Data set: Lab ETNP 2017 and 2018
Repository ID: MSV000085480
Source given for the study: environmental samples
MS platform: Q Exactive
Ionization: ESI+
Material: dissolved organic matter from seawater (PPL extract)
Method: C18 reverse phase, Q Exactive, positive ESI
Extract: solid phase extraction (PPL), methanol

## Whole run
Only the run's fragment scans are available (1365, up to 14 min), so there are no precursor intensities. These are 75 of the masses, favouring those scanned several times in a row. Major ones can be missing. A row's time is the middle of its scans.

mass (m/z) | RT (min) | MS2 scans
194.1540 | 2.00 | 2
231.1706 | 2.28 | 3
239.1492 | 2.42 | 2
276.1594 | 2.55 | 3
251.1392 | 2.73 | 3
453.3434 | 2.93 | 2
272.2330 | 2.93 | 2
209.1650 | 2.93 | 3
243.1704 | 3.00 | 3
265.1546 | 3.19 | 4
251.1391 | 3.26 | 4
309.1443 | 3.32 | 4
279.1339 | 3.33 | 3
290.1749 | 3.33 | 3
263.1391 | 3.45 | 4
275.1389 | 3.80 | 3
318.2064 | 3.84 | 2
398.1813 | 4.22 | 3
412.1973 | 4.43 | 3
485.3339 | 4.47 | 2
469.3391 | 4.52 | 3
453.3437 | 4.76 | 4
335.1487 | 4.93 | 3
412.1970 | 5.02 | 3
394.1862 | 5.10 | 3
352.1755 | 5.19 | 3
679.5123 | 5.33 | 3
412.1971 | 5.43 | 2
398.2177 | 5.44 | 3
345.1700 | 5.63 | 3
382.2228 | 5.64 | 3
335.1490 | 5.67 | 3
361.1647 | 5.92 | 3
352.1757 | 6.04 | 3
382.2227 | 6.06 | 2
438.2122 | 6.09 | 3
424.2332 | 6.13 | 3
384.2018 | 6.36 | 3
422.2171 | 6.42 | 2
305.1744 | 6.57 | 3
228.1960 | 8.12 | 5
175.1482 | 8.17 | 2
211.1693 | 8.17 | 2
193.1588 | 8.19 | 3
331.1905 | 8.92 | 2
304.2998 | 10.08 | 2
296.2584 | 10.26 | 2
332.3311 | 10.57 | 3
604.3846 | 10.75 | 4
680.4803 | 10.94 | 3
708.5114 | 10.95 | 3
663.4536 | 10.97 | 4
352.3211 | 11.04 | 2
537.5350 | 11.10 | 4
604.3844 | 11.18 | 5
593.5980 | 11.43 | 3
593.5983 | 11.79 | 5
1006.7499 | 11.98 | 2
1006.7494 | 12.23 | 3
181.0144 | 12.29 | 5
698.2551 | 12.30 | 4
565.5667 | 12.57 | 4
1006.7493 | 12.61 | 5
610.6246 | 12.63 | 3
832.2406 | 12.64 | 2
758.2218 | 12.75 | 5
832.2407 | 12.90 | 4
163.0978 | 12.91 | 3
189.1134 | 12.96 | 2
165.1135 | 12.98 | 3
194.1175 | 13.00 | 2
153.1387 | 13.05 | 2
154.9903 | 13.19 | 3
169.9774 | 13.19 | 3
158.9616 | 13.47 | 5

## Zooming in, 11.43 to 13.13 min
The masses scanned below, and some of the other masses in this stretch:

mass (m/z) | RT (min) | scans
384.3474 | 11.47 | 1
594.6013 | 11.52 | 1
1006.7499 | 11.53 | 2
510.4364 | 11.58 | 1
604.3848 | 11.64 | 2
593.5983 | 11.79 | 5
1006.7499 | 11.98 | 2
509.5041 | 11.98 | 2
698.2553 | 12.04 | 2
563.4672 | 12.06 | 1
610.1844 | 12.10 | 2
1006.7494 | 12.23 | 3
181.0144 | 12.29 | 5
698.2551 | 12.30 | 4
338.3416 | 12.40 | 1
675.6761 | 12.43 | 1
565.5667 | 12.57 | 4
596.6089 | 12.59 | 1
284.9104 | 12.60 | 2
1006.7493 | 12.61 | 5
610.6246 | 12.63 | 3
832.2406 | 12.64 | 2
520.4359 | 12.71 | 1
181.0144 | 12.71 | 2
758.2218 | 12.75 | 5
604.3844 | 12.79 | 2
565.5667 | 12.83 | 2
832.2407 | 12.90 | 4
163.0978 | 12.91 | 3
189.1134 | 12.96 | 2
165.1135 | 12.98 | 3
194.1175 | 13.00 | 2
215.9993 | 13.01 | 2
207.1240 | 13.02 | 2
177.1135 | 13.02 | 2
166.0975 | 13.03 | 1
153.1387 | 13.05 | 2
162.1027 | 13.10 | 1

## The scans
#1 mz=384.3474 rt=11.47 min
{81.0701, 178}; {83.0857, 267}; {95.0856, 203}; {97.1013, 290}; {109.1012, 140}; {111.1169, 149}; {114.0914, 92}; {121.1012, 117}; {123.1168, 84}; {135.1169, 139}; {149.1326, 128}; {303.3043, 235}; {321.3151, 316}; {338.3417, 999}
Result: Likely formula C23H45NO3 ([M+H]+, ion C23H46NO3+).
Peaks: 338.3417 C22H44NO+ loss of CH2O2 | 321.3151 C22H41O+ loss of CH5NO2 | 303.3043 C22H39+ | 149.1326 C11H17+ | 135.1169 C10H15+ | 123.1168 C9H15+ | 121.1012 C9H13+ | 114.0914 C6H12NO+ | 111.1169 C8H15+ | 109.1012 C8H13+ | 97.1013 C7H13+ | 95.0856 C7H11+ | 83.0857 C6H11+ | 81.0701 C6H9+
Chance of each structure for C23H45NO3 [M+H]+: 23-amino-23-oxotricosanoic acid, NC(=O)CCCCCCCCCCCCCCCCCCCCCC(=O)O (14%) | something else (86%)

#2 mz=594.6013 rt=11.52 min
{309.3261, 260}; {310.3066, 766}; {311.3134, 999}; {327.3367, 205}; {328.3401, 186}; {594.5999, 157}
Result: Ion formula C38H77N2O2+; adduct and structure open. What was isolated is the M+1 isotope of that ion.

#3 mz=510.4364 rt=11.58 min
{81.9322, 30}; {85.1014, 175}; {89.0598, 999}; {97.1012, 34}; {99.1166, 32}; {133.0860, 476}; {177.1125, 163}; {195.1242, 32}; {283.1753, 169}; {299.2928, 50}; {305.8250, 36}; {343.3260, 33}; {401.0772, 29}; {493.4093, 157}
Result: Likely formula C27H56O7 ([M+NH4]+, ion C27H60NO7+).
Peaks: 493.4093 C27H57O7+ loss of NH3 | 283.1753 C12H27O7+ | 85.1014 C6H13+
Chance of each structure for C27H56O7 [M+NH4]+: CCCCCCCCCCCCCCCOCCOCCOCCOCCOCCOCCO (50%) | something else (50%)

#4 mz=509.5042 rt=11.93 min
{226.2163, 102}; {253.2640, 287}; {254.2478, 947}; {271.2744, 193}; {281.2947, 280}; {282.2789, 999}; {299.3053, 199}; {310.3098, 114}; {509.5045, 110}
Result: Likely formula C32H64N2O2 ([M+H]+, ion C32H65N2O2+).
Peaks: 509.5045 precursor | 310.3098 C20H40NO+ | 299.3053 C18H39N2O+ | 282.2789 C18H36NO+ | 281.2947 C18H37N2+ | 271.2744 C16H35N2O+ | 254.2478 C16H32NO+ | 253.2640 C16H33N2+ | 226.2163 C14H28NO+
Chance of each structure for C32H64N2O2 [M+H]+: N-[2-(tetradecanoylamino)ethyl]hexadecanamide, CCCCCCCCCCCCCCCC(=O)NCCNC(=O)CCCCCCCCCCCCC (50%) | something else (50%)

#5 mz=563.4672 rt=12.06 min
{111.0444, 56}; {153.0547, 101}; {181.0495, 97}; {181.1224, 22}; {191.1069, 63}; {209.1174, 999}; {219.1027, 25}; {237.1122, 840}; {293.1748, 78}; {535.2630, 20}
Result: Ion formula C35H63O5+; adduct and structure open.
Peaks: 293.1748 C17H25O4+ | 237.1122 C13H17O4+ | 209.1174 C12H17O3+ | 191.1069 C12H15O2+ | 181.0495 C9H9O4+ | 153.0547 C8H9O3+ | 111.0444 C6H7O2+

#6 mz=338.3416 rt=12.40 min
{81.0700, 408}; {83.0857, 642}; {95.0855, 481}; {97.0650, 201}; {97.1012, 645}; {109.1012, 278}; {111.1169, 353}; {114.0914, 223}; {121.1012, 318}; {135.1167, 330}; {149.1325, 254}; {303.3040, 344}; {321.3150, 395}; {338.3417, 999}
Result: Ion formula C22H44NO+; adduct and structure open. May be an in-source fragment.
Peaks: 338.3417 precursor | 321.3150 C22H41O+ loss of NH3 | 303.3040 C22H39+ loss of H2O + NH3 | 149.1325 C11H17+ | 135.1167 C10H15+ | 121.1012 C9H13+ | 114.0914 C6H12NO+ | 111.1169 C8H15+ | 109.1012 C8H13+ | 97.1012 C7H13+ | 97.0650 C6H9O+ | 95.0855 C7H11+ | 83.0857 C6H11+ | 81.0700 C6H9+

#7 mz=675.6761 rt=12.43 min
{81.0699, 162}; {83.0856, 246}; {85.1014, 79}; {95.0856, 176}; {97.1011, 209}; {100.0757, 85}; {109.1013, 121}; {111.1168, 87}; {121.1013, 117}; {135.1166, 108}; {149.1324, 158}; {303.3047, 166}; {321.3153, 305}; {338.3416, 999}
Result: Ion formula C44H87N2O2+; adduct and structure open.
Peaks: 338.3416 C22H44NO+ | 321.3153 C22H41O+ | 303.3047 C22H39+ | 149.1324 C11H17+ | 135.1166 C10H15+ | 121.1013 C9H13+ | 111.1168 C8H15+ | 109.1013 C8H13+ | 100.0757 C5H10NO+ | 97.1011 C7H13+ | 95.0856 C7H11+ | 85.1014 C6H13+ | 83.0856 C6H11+ | 81.0699 C6H9+

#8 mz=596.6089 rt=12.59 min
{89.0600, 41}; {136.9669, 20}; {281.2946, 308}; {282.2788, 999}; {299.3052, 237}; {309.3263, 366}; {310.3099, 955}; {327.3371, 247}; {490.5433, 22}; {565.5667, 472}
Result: Ion formula probably C37H78N3O2+.
Peaks: 565.5667 C36H73N2O2+ loss of CH5N | 327.3371 C20H43N2O+ | 310.3099 C20H40NO+ | 309.3263 C20H41N2+ | 299.3052 C18H39N2O+ | 282.2788 C18H36NO+ | 281.2946 C18H37N2+
Chance of each structure for C37H74N2O2 [M+NH4]+: N-[2-(heptadecanoylamino)ethyl]octadecanamide, CCCCCCCCCCCCCCCCCC(=O)NCCNC(=O)CCCCCCCCCCCCCCCC (50%) | something else (50%)

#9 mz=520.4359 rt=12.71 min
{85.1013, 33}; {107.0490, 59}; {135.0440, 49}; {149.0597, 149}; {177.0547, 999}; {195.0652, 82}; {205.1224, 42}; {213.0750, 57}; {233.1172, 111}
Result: Likely formula C32H54O4 ([M+NH4]+, ion C32H58NO4+).
Peaks: 233.1172 C14H17O3+ | 205.1224 C13H17O2+ | 195.0652 C10H11O4+ | 177.0547 C10H9O3+ | 149.0597 C9H9O2+ | 135.0440 C8H7O2+ | 107.0490 C7H7O+

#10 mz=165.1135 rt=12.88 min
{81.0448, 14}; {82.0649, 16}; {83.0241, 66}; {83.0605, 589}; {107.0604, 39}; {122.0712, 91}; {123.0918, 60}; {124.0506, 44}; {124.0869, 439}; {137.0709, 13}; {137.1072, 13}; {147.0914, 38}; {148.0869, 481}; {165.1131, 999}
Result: Ion formula C8H13N4+; adduct and structure open.
Peaks: 165.1131 precursor | 148.0869 C8H10N3+ loss of NH3 | 124.0869 C6H10N3+ loss of C2H3N | 123.0918 C7H11N2+ loss of CH2N2 | 122.0712 C6H8N3+ loss of C2H5N | 107.0604 C6H7N2+ loss of C2H6N2 | 83.0605 C4H7N2+ loss of C4H6N2

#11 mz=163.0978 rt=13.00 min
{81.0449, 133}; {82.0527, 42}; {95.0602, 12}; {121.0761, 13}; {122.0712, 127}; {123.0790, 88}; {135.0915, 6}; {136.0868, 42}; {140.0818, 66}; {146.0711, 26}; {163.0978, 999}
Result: Ion formula C8H11N4+; adduct and structure open.
Peaks: 163.0978 precursor | 146.0711 C8H8N3+ loss of NH3 | 136.0868 C7H10N3+ loss of HCN | 123.0790 C6H9N3+• | 122.0712 C6H8N3+ loss of C2H3N | 121.0761 C7H9N2+ loss of CH2N2 | 95.0602 C5H7N2+ loss of C3H4N2 | 81.0449 C4H5N2+ loss of C4H6N2

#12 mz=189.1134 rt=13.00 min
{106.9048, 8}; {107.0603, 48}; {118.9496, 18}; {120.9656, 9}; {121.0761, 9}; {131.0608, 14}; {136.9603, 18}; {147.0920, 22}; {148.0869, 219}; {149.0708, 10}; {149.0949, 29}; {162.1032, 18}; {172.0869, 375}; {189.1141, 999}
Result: Ion formula C10H13N4+; adduct and structure open.
Peaks: 189.1141 precursor | 172.0869 C10H10N3+ loss of NH3 | 162.1032 C9H12N3+ loss of HCN | 148.0869 C8H10N3+ loss of C2H3N | 147.0920 C9H11N2+ loss of CH2N2 | 107.0603 C6H7N2+ loss of C4H6N2

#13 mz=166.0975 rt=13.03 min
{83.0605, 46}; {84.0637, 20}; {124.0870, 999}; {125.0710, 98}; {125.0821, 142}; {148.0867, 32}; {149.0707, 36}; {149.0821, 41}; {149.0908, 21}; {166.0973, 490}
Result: Ion formula C8H12N3O+; adduct and structure open.
Peaks: 166.0973 precursor | 125.0710 C6H9N2O+ loss of C2H3N | 124.0870 C6H10N3+ loss of C2H2O | 83.0605 C4H7N2+ loss of C4H5NO

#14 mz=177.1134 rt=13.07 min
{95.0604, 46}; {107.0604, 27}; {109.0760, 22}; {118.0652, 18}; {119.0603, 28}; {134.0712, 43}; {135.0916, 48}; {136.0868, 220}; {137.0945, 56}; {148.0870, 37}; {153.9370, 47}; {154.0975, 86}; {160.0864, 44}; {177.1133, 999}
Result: Ion formula C9H13N4+; adduct and structure open.
Peaks: 177.1133 precursor | 160.0864 C9H10N3+ loss of NH3 | 148.0870 C8H10N3+ loss of CH3N | 137.0945 C7H11N3+• | 136.0868 C7H10N3+ loss of C2H3N | 135.0916 C8H11N2+ loss of CH2N2 | 134.0712 C7H8N3+ loss of C2H5N | 119.0603 C7H7N2+ loss of C2H6N2 | 118.0652 C8H8N+ loss of CH5N3 | 109.0760 C6H9N2+ loss of C3H4N2 | 107.0604 C6H7N2+ loss of C3H6N2 | 95.0604 C5H7N2+ loss of C4H6N2

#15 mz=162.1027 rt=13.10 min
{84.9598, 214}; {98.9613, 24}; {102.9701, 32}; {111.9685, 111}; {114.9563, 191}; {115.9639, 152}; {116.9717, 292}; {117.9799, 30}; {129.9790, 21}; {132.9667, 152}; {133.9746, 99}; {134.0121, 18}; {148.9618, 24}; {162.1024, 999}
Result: Ion formula C9H12N3+; adduct and structure open. This ion alone may not settle the call. Much of the strong signal is not assigned to this ion.

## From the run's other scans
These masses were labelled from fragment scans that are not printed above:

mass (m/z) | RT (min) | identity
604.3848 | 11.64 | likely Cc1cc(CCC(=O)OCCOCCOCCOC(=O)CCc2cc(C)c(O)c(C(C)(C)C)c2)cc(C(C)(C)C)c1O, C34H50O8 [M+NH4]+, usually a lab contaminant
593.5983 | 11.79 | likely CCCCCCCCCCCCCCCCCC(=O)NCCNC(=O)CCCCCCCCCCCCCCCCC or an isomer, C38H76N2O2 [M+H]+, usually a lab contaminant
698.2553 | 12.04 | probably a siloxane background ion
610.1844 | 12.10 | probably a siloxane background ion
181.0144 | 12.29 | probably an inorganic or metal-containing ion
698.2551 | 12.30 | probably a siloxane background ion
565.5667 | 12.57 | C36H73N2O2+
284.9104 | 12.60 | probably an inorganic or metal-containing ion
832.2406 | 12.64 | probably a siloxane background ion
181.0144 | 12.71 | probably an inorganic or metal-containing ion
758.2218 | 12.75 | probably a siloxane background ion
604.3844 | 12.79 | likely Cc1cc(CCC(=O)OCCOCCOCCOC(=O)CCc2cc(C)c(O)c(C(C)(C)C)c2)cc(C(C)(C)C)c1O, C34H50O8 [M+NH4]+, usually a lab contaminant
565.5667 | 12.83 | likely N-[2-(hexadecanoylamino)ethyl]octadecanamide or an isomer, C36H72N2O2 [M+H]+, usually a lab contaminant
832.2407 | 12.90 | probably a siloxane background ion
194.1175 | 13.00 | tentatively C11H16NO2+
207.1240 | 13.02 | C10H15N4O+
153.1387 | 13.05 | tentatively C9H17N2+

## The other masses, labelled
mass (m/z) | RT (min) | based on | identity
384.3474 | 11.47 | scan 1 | probably C23H45NO3 [M+H]+
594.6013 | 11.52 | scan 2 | perhaps an isotope peak of C38H77N2O2+
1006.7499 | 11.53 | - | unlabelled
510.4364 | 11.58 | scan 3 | probably C27H56O7 [M+NH4]+
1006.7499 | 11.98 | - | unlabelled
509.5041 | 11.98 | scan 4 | probably C32H64N2O2 [M+H]+
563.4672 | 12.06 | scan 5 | C35H63O5+
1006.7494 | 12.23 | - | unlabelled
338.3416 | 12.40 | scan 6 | C22H44NO+
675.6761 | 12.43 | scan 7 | C44H87N2O2+
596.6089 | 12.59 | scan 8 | tentatively C37H78N3O2+
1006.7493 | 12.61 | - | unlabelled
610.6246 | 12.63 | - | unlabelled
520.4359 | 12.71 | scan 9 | probably C32H54O4 [M+NH4]+
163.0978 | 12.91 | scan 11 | C8H11N4+
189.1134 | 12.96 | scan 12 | C10H13N4+
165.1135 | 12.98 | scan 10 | C8H13N4+
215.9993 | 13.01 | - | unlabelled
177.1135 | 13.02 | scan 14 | C9H13N4+
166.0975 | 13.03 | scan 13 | C8H12N3O+
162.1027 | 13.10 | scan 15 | probably C9H12N3+ (the spectrum may be mixed)